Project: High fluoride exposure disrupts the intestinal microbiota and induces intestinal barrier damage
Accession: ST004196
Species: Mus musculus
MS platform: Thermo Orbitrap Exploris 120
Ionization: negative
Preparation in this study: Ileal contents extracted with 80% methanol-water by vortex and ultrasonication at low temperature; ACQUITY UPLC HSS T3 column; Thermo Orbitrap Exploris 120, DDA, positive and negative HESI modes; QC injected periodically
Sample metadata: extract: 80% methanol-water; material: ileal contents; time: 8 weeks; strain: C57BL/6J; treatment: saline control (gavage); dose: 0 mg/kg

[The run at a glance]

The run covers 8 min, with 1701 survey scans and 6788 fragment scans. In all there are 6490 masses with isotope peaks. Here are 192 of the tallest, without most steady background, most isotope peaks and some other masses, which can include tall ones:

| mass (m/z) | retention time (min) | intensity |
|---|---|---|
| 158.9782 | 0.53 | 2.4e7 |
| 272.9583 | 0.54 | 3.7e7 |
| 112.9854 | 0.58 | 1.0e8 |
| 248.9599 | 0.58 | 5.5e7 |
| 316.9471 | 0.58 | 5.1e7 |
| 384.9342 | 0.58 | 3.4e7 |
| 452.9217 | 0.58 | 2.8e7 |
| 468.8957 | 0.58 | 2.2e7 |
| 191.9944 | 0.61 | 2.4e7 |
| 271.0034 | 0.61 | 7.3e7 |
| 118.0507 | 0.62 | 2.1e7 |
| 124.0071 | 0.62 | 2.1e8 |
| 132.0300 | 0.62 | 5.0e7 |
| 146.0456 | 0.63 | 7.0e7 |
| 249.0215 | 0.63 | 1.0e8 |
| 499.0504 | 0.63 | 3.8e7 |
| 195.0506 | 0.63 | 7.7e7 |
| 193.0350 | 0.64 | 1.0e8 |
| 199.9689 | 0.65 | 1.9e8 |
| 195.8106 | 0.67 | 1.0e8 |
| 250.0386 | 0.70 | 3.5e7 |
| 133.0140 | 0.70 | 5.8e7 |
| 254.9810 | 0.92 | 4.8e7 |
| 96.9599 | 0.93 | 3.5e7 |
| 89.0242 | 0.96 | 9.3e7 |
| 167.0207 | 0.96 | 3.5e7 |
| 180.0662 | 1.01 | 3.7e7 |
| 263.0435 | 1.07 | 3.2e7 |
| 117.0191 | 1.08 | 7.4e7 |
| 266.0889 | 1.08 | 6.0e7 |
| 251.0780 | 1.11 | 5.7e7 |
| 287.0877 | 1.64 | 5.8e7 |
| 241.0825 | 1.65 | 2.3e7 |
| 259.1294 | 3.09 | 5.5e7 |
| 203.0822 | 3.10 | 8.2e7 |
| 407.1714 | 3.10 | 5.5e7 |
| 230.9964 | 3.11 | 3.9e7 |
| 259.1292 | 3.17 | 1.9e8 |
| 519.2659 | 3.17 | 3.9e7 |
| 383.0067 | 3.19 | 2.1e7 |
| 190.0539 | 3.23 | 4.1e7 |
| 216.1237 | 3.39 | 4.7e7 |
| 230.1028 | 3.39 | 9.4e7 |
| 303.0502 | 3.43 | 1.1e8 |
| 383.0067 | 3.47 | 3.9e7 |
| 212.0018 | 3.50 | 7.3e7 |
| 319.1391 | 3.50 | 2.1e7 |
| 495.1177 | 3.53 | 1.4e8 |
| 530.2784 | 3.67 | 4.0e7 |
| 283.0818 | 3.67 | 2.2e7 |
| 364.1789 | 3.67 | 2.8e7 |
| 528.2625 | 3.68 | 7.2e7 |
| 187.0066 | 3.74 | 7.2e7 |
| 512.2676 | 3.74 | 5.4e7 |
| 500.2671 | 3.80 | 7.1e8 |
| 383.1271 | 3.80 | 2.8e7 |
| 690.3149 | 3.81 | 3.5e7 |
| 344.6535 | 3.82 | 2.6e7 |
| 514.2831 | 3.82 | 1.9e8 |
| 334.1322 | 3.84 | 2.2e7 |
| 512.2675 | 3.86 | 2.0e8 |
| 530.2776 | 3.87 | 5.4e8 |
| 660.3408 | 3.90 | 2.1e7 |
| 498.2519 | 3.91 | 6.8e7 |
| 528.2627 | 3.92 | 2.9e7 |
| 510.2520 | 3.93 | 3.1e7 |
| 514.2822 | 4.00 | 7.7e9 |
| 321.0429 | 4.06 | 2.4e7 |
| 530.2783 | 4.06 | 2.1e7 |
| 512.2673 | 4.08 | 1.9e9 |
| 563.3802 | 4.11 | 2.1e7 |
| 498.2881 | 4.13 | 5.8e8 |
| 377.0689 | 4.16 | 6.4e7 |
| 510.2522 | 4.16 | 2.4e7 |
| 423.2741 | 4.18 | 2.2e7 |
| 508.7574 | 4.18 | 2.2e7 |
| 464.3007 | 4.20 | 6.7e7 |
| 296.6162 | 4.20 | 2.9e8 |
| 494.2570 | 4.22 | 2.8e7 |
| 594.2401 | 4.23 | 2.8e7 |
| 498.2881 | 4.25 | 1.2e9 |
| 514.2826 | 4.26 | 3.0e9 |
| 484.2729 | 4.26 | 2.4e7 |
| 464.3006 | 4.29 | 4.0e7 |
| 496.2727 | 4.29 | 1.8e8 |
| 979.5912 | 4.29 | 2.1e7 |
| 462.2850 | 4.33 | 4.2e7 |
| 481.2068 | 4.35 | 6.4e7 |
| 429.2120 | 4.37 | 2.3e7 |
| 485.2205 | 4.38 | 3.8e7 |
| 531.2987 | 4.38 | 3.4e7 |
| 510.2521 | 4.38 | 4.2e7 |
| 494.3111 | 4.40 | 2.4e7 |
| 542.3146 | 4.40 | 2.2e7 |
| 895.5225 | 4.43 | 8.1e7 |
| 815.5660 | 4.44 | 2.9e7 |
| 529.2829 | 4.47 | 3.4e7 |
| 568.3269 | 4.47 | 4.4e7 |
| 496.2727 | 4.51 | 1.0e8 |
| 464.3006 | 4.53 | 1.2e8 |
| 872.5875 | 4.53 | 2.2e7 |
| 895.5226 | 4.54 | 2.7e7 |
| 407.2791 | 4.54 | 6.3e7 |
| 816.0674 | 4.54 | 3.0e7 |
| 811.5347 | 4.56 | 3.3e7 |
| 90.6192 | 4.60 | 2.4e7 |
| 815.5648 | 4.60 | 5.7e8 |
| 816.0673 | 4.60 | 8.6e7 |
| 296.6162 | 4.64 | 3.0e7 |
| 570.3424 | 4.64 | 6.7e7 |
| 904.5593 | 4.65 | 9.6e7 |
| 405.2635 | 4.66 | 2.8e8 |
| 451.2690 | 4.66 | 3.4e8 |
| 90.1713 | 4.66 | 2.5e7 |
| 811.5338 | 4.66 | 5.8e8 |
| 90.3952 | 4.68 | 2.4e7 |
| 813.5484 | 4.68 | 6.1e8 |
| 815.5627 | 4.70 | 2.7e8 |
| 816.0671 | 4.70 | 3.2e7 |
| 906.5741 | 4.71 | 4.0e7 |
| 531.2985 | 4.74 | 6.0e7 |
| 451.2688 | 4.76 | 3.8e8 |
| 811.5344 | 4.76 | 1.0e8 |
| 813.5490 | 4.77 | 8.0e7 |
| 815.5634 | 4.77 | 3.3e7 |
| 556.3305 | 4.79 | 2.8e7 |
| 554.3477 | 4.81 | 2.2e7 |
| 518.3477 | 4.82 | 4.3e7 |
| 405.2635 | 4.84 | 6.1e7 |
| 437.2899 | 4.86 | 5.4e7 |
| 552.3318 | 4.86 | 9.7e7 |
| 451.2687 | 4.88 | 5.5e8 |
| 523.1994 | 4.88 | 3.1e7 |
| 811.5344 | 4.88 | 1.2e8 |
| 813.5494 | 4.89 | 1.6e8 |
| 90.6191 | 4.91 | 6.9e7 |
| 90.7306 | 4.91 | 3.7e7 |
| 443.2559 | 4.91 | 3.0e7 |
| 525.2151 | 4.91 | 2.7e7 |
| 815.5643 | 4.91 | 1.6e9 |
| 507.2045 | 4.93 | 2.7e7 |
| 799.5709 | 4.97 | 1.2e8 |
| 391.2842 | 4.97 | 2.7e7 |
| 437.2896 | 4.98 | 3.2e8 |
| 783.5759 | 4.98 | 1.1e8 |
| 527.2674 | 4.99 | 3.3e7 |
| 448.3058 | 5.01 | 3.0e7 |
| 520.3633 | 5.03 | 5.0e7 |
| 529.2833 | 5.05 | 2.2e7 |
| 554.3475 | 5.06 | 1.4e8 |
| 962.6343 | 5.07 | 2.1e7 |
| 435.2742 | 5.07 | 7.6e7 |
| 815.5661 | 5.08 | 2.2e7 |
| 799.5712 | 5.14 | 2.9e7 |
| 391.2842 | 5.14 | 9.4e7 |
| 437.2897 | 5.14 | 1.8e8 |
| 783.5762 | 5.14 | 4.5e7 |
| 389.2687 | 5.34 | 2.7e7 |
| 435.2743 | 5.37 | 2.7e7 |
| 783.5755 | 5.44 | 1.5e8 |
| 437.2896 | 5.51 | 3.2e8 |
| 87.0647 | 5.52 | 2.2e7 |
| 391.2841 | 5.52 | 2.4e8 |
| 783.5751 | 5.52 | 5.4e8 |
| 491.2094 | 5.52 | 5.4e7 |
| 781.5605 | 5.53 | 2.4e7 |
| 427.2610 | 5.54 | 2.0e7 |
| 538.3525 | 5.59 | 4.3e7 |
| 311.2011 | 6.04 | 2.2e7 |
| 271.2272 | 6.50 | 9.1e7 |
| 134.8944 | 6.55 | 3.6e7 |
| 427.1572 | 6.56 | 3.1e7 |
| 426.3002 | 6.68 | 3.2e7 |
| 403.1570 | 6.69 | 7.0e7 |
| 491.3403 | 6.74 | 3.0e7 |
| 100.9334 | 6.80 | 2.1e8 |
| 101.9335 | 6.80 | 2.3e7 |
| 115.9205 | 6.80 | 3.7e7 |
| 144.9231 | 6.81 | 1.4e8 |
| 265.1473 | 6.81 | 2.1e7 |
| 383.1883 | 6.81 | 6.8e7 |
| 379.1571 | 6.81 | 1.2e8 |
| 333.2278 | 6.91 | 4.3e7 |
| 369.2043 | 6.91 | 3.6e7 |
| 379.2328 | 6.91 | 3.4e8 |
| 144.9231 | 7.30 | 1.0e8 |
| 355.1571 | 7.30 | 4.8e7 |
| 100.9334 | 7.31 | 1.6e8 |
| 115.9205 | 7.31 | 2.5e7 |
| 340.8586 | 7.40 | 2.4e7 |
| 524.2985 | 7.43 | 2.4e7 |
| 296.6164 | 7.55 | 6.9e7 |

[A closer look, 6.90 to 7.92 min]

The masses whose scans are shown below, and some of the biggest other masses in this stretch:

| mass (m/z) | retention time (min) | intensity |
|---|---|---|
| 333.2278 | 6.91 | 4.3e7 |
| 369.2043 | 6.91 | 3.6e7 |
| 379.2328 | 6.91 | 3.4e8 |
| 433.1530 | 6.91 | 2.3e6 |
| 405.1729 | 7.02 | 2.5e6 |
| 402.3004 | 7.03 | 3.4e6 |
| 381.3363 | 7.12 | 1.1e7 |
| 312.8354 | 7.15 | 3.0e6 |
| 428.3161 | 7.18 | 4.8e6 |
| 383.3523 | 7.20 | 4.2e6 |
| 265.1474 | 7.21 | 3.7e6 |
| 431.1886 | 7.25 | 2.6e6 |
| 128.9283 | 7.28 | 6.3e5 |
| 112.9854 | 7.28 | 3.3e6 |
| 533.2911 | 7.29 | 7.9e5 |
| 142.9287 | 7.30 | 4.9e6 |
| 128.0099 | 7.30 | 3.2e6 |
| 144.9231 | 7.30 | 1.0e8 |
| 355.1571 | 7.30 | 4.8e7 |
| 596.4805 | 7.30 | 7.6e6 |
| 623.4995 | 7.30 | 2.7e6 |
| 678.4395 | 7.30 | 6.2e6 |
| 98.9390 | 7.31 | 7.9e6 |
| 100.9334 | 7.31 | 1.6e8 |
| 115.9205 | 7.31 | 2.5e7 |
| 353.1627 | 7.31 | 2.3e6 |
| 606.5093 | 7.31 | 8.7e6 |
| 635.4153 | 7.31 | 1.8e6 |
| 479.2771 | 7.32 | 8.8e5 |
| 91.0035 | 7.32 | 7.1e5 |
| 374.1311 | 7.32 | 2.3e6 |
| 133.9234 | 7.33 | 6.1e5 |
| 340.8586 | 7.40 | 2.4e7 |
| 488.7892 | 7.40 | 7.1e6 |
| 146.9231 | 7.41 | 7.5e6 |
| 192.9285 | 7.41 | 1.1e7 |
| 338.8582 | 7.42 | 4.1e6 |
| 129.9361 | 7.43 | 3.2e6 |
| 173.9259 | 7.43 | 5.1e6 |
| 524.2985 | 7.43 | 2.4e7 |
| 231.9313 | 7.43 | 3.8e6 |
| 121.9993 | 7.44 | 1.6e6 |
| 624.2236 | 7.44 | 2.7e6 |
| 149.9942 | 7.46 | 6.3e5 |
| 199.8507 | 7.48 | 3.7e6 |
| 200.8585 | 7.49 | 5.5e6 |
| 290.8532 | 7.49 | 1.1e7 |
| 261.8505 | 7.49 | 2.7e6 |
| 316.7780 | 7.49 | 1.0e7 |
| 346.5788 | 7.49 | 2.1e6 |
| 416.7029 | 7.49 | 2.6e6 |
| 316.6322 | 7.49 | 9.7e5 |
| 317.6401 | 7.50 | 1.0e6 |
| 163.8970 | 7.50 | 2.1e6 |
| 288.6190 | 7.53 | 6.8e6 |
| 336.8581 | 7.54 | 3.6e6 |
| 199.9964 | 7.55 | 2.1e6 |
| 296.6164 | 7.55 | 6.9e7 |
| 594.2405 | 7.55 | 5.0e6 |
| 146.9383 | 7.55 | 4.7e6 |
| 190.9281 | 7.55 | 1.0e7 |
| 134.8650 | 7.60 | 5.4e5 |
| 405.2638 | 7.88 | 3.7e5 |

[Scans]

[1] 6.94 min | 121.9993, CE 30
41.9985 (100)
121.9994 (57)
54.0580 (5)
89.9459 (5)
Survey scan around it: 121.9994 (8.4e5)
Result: Ion formula probably C4N3O2-. A better scan would help confirm this.

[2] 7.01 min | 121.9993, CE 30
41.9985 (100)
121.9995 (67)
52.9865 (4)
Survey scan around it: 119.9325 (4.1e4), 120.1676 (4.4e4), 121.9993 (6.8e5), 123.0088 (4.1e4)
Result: Ion formula probably C4N3O2-. A better scan would help confirm this.

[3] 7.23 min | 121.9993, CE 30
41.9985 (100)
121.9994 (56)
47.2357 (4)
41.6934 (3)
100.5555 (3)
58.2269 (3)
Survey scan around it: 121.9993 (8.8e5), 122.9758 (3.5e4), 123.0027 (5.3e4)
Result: Ion formula probably C4N3O2-. A better scan would help confirm this.

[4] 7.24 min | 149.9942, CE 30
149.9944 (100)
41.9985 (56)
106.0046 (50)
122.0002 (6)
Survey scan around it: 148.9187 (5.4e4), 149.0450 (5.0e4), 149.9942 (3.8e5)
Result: C5N3O3-; most likely C5HN3O3 as [M-H]-. No structure assigned. Confidence 0.82.
Annotated peaks:
- 106.0046: C4N3O- loss of CO2
- 122.0002: C4N3O2- loss of CO
- 149.9944: C5N3O3- (precursor)
Candidates for C5HN3O3 [M-H]-, with the chance of each:
- 16% [1,3]oxazolo[5,4-d]pyrimidine-2,5-dione, O=C1N=CC2=NC(=O)OC2=N1
- 6% pyrrolo[3,4-d]imidazole-2,4,6-trione, O=c1nc2c(=O)[nH]c(=O)c-2n1
- 78% other

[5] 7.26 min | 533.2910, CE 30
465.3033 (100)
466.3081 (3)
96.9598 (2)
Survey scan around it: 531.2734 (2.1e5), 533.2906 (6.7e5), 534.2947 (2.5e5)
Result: [M-H+HCOONa]- of C27H46O4S; a weak lead is cholesterol sulfate, CC(C)CCCC(C)C1CCC2C3CC=C4CC(OS(=O)(=O)O)CCC4(C)C3CCC12C or something close to it. This ion alone may not settle the call. Confidence 0.60.
Annotated peaks:
- 465.3033: C27H45O4S- loss of CHNaO2

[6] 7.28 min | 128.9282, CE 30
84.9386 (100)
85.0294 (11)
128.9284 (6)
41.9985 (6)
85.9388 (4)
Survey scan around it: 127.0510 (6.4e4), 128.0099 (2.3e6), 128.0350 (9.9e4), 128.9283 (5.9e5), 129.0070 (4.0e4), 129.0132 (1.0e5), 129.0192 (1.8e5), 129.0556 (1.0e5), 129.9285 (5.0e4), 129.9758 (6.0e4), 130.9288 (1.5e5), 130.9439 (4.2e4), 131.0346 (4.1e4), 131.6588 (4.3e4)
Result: Reads as inorganic or metal-containing ion. Confidence 0.80.

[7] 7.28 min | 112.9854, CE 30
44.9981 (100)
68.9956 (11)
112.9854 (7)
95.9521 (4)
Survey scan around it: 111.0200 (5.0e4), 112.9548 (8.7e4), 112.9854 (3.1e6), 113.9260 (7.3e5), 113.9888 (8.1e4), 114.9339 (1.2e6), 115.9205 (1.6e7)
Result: Ion formula probably C2F3O2-. Much of the strong signal is not assigned to this ion.

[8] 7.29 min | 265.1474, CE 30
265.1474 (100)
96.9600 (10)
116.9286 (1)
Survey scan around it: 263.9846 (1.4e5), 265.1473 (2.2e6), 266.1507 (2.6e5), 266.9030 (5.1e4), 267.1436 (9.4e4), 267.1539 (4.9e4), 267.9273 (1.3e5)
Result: Dodecyl sulfate, CCCCCCCCCCCCOS(=O)(=O)O or a close isomer (C12H26O4S, [M-H]-). Confidence 0.91. Class: Organic sulfuric acids and derivatives.
Annotated peaks:
- 96.9600: HO4S-
- 265.1474: C12H25O4S- (precursor)

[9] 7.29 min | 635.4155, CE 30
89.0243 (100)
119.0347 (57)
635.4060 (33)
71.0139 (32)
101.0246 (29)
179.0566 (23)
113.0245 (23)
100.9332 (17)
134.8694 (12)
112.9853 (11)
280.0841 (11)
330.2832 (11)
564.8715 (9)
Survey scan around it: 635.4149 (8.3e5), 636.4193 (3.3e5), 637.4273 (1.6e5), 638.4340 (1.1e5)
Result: Ion formula probably C36H59O9-. Confidence 0.77.
Annotated peaks:
- 71.0139: C3H3O2-
- 89.0243: C3H5O3-
- 101.0246: C4H5O3-
- 113.0245: C5H5O3-
- 119.0347: C4H7O4-
- 179.0566: C6H11O6-

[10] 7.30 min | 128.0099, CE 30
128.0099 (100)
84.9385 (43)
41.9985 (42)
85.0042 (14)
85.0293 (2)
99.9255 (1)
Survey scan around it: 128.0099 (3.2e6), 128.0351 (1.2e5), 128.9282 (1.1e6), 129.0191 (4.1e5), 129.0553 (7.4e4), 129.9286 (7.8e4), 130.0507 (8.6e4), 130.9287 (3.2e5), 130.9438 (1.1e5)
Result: The ion is C3H2N3O3-. Confidence 1.00.
Annotated peaks:
- 41.9985: CNO- loss of C2H2N2O2
- 85.0042: C2HN2O2- loss of HNCO
- 128.0099: C3H2N3O3- (precursor)

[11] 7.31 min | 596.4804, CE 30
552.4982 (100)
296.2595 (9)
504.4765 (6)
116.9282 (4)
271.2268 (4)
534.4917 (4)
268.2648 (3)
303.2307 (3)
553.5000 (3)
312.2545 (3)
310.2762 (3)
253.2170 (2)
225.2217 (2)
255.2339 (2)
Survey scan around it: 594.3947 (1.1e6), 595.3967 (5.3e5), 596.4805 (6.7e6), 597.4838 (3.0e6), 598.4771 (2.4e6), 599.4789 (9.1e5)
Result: Formula candidates: C35H67NO4P- 0.29. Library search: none.

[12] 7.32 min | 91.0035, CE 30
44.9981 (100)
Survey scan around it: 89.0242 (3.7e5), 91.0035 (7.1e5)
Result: The ion is C2H3O4-. A better scan would help confirm this. Confidence 0.92.
Annotated peaks:
- 44.9981: CHO2- loss of CH2O2

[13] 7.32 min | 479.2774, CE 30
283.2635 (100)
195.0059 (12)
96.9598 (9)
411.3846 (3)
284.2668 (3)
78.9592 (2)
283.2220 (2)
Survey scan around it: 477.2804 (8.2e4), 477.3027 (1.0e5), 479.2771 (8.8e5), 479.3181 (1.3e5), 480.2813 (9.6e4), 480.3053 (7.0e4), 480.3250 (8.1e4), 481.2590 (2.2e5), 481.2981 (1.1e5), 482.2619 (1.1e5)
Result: Probably PA 20:0, C23H45O8P, as [M-H]-. Confidence 0.70.
Annotated peaks:
- 195.0059: C5H8O6P-
- 283.2635: C18H35O2-

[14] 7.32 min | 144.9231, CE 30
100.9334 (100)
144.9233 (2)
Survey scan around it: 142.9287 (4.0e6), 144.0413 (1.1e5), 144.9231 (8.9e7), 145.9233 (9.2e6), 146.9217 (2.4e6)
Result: Reads as inorganic or metal-containing ion. A better scan would help confirm this. Confidence 0.78.

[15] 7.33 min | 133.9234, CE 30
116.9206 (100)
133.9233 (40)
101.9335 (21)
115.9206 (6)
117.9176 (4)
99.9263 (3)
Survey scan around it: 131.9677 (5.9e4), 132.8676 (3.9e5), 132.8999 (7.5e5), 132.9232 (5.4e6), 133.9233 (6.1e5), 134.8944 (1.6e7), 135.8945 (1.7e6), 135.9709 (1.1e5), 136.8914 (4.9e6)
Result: Reads as inorganic or metal-containing ion. Confidence 0.80.

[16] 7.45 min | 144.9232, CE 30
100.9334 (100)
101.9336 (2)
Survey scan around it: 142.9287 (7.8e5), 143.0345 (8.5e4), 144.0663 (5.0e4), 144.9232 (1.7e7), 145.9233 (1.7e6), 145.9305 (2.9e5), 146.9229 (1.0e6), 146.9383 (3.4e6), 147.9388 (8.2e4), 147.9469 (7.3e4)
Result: Reads as inorganic or metal-containing ion. A better scan would help confirm this. Confidence 0.78.

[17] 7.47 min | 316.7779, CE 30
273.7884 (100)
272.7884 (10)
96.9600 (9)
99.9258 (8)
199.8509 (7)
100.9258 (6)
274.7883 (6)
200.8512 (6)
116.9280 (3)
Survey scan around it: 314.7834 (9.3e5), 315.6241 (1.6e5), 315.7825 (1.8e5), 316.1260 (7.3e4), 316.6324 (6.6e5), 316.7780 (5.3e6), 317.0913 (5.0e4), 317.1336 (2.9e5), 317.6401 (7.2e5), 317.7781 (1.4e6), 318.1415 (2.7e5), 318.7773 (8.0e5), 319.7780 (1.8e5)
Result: Reads as inorganic or metal-containing ion. Confidence 0.80.

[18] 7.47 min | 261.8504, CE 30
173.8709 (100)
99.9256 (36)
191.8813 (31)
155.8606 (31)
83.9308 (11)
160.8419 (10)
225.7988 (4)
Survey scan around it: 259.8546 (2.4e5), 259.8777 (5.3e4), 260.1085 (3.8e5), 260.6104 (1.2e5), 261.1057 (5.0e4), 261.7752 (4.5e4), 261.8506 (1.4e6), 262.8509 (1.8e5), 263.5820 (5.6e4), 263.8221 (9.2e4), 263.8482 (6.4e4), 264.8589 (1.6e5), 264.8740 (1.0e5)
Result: Reads as inorganic or metal-containing ion. Confidence 0.80.

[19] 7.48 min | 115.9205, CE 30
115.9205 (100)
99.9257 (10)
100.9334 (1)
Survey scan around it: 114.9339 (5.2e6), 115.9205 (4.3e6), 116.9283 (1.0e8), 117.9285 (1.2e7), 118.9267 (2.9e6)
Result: Reads as inorganic or metal-containing ion. Confidence 0.80.

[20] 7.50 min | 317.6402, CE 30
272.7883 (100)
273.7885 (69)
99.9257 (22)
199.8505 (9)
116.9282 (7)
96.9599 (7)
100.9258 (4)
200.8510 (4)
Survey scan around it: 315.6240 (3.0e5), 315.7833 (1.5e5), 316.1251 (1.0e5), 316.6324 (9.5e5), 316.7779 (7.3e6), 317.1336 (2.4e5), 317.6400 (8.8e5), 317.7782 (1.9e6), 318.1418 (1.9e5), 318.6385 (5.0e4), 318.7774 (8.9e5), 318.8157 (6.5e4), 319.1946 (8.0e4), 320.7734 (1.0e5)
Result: Reads as inorganic or metal-containing ion. Confidence 0.65. The spectrum may be mixed.

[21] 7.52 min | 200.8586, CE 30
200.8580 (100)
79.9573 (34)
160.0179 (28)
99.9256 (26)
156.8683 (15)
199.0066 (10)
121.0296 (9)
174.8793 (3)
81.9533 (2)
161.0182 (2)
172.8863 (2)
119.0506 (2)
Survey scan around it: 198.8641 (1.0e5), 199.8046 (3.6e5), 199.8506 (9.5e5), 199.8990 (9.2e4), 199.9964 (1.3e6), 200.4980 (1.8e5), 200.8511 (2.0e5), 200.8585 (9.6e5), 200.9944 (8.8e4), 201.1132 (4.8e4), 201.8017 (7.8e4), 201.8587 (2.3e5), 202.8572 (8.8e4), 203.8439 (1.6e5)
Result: Reads as inorganic or metal-containing ion. Confidence 0.80.

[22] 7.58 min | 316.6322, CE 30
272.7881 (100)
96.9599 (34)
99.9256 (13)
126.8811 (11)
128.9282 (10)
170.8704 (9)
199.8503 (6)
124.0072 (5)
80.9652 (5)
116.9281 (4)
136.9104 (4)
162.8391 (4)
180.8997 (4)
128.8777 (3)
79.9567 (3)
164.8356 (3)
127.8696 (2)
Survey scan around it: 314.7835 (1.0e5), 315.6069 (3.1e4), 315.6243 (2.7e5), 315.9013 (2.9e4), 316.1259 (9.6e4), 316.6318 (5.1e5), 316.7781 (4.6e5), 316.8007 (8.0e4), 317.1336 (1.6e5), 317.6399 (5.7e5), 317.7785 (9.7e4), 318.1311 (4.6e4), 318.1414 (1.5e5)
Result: Reads as inorganic or metal-containing ion. Confidence 0.80. The spectrum may be mixed.

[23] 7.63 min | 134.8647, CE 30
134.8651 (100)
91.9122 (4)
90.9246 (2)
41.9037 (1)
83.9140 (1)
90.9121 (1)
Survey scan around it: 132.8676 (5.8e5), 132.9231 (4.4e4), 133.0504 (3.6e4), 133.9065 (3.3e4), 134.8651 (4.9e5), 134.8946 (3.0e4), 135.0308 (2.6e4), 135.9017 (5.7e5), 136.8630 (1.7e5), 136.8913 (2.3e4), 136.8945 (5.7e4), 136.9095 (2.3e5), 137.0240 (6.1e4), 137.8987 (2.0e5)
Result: Reads as inorganic or metal-containing ion. Confidence 0.65.

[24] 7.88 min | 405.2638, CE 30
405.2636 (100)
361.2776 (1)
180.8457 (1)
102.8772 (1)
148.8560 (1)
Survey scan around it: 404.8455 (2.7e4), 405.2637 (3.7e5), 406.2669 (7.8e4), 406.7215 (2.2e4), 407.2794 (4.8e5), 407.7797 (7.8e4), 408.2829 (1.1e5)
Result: Ion formula probably C24H37O5-.

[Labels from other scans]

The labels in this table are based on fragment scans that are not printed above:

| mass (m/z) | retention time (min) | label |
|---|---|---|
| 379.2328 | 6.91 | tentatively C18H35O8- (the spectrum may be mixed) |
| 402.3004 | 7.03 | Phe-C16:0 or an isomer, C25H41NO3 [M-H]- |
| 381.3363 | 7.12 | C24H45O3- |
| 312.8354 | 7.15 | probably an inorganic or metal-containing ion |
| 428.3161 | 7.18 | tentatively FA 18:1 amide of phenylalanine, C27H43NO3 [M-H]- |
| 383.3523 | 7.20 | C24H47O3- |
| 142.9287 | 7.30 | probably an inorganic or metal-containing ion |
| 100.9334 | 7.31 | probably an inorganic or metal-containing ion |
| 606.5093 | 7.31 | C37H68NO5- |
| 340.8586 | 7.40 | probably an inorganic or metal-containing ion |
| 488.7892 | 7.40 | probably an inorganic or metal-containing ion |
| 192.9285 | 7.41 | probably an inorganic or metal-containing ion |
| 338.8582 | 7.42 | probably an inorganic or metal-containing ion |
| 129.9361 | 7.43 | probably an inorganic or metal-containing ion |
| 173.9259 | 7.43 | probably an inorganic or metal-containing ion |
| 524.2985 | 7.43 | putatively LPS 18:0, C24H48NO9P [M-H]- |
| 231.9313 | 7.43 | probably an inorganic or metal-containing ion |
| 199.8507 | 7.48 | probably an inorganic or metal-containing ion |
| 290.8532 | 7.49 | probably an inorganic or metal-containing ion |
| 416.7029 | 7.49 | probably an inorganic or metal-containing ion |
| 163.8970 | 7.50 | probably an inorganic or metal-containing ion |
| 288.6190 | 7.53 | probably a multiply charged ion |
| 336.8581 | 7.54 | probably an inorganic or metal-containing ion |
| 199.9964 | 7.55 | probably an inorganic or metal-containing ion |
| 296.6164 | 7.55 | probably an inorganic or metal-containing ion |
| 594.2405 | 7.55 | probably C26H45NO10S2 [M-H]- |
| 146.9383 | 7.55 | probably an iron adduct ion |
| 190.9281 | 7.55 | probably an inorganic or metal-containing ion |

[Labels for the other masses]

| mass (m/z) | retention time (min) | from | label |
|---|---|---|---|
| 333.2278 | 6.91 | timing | probably [M-H]- of the molecule that gives 379.2328 (tentatively C17H34O6) |
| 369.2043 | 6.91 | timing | probably [M+Cl]- of the molecule that gives 379.2328 (tentatively C17H34O6) |
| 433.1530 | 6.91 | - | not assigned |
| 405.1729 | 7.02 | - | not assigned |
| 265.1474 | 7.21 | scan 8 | Dodecyl sulfate or an isomer, C12H26O4S [M-H]-, usually a lab contaminant |
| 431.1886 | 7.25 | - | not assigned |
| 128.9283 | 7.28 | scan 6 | probably an inorganic or metal-containing ion |
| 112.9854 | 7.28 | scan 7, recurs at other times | tentatively C2F3O2- (the spectrum may be mixed) (perhaps background, or a peak's tail) |
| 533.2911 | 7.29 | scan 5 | tentatively cholesterol sulfate or an isomer, C27H46O4S [M-H+HCOONa]- |
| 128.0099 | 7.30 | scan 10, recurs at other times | C3H2N3O3- (perhaps background, or a peak's tail) |
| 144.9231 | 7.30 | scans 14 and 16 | probably an inorganic or metal-containing ion |
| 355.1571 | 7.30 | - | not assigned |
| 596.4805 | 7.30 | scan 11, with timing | probably [M+Cl]- of the molecule that gives 606.5093 (C36H67NO3) |
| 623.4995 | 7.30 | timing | probably [M+NO3]- of the molecule that gives 606.5093 (C36H67NO3) |
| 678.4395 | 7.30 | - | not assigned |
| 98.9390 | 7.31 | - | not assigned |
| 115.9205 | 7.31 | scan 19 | probably an inorganic or metal-containing ion |
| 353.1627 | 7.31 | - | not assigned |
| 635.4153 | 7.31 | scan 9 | tentatively C36H59O9- |
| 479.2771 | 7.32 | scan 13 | likely PA 20:0, C23H45O8P [M-H]- |
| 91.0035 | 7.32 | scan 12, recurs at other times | probably C2H3O4- (perhaps background, or a peak's tail) |
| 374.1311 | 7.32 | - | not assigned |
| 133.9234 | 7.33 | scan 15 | probably an inorganic or metal-containing ion |
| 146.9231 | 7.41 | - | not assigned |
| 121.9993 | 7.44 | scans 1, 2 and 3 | tentatively C4N3O2- |
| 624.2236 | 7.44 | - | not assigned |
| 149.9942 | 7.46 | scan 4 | probably C5HN3O3 [M-H]- |
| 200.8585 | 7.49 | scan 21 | probably an inorganic or metal-containing ion |
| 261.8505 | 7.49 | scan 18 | probably an inorganic or metal-containing ion |
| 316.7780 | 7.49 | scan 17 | probably an inorganic or metal-containing ion |
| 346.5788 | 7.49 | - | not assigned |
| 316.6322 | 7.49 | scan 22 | probably an inorganic or metal-containing ion |
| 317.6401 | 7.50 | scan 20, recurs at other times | probably an inorganic or metal-containing ion (perhaps background, or a peak's tail) |
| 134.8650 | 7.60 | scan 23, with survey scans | probably an isotope peak of 132.8676 |
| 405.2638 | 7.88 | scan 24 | tentatively C24H37O5- |

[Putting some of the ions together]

- At 6.91 min, 3 masses probably come from one molecule, C17H34O6: 379.2328 [M+HCOO]-, 333.2278 [M-H]- and 369.2043 [M+Cl]-.
- At 7.31 min, 3 masses probably come from one molecule, C36H67NO3: 606.5093 [M+HCOO]-, 596.4805 [M+Cl]- and 623.4995 [M+NO3]-.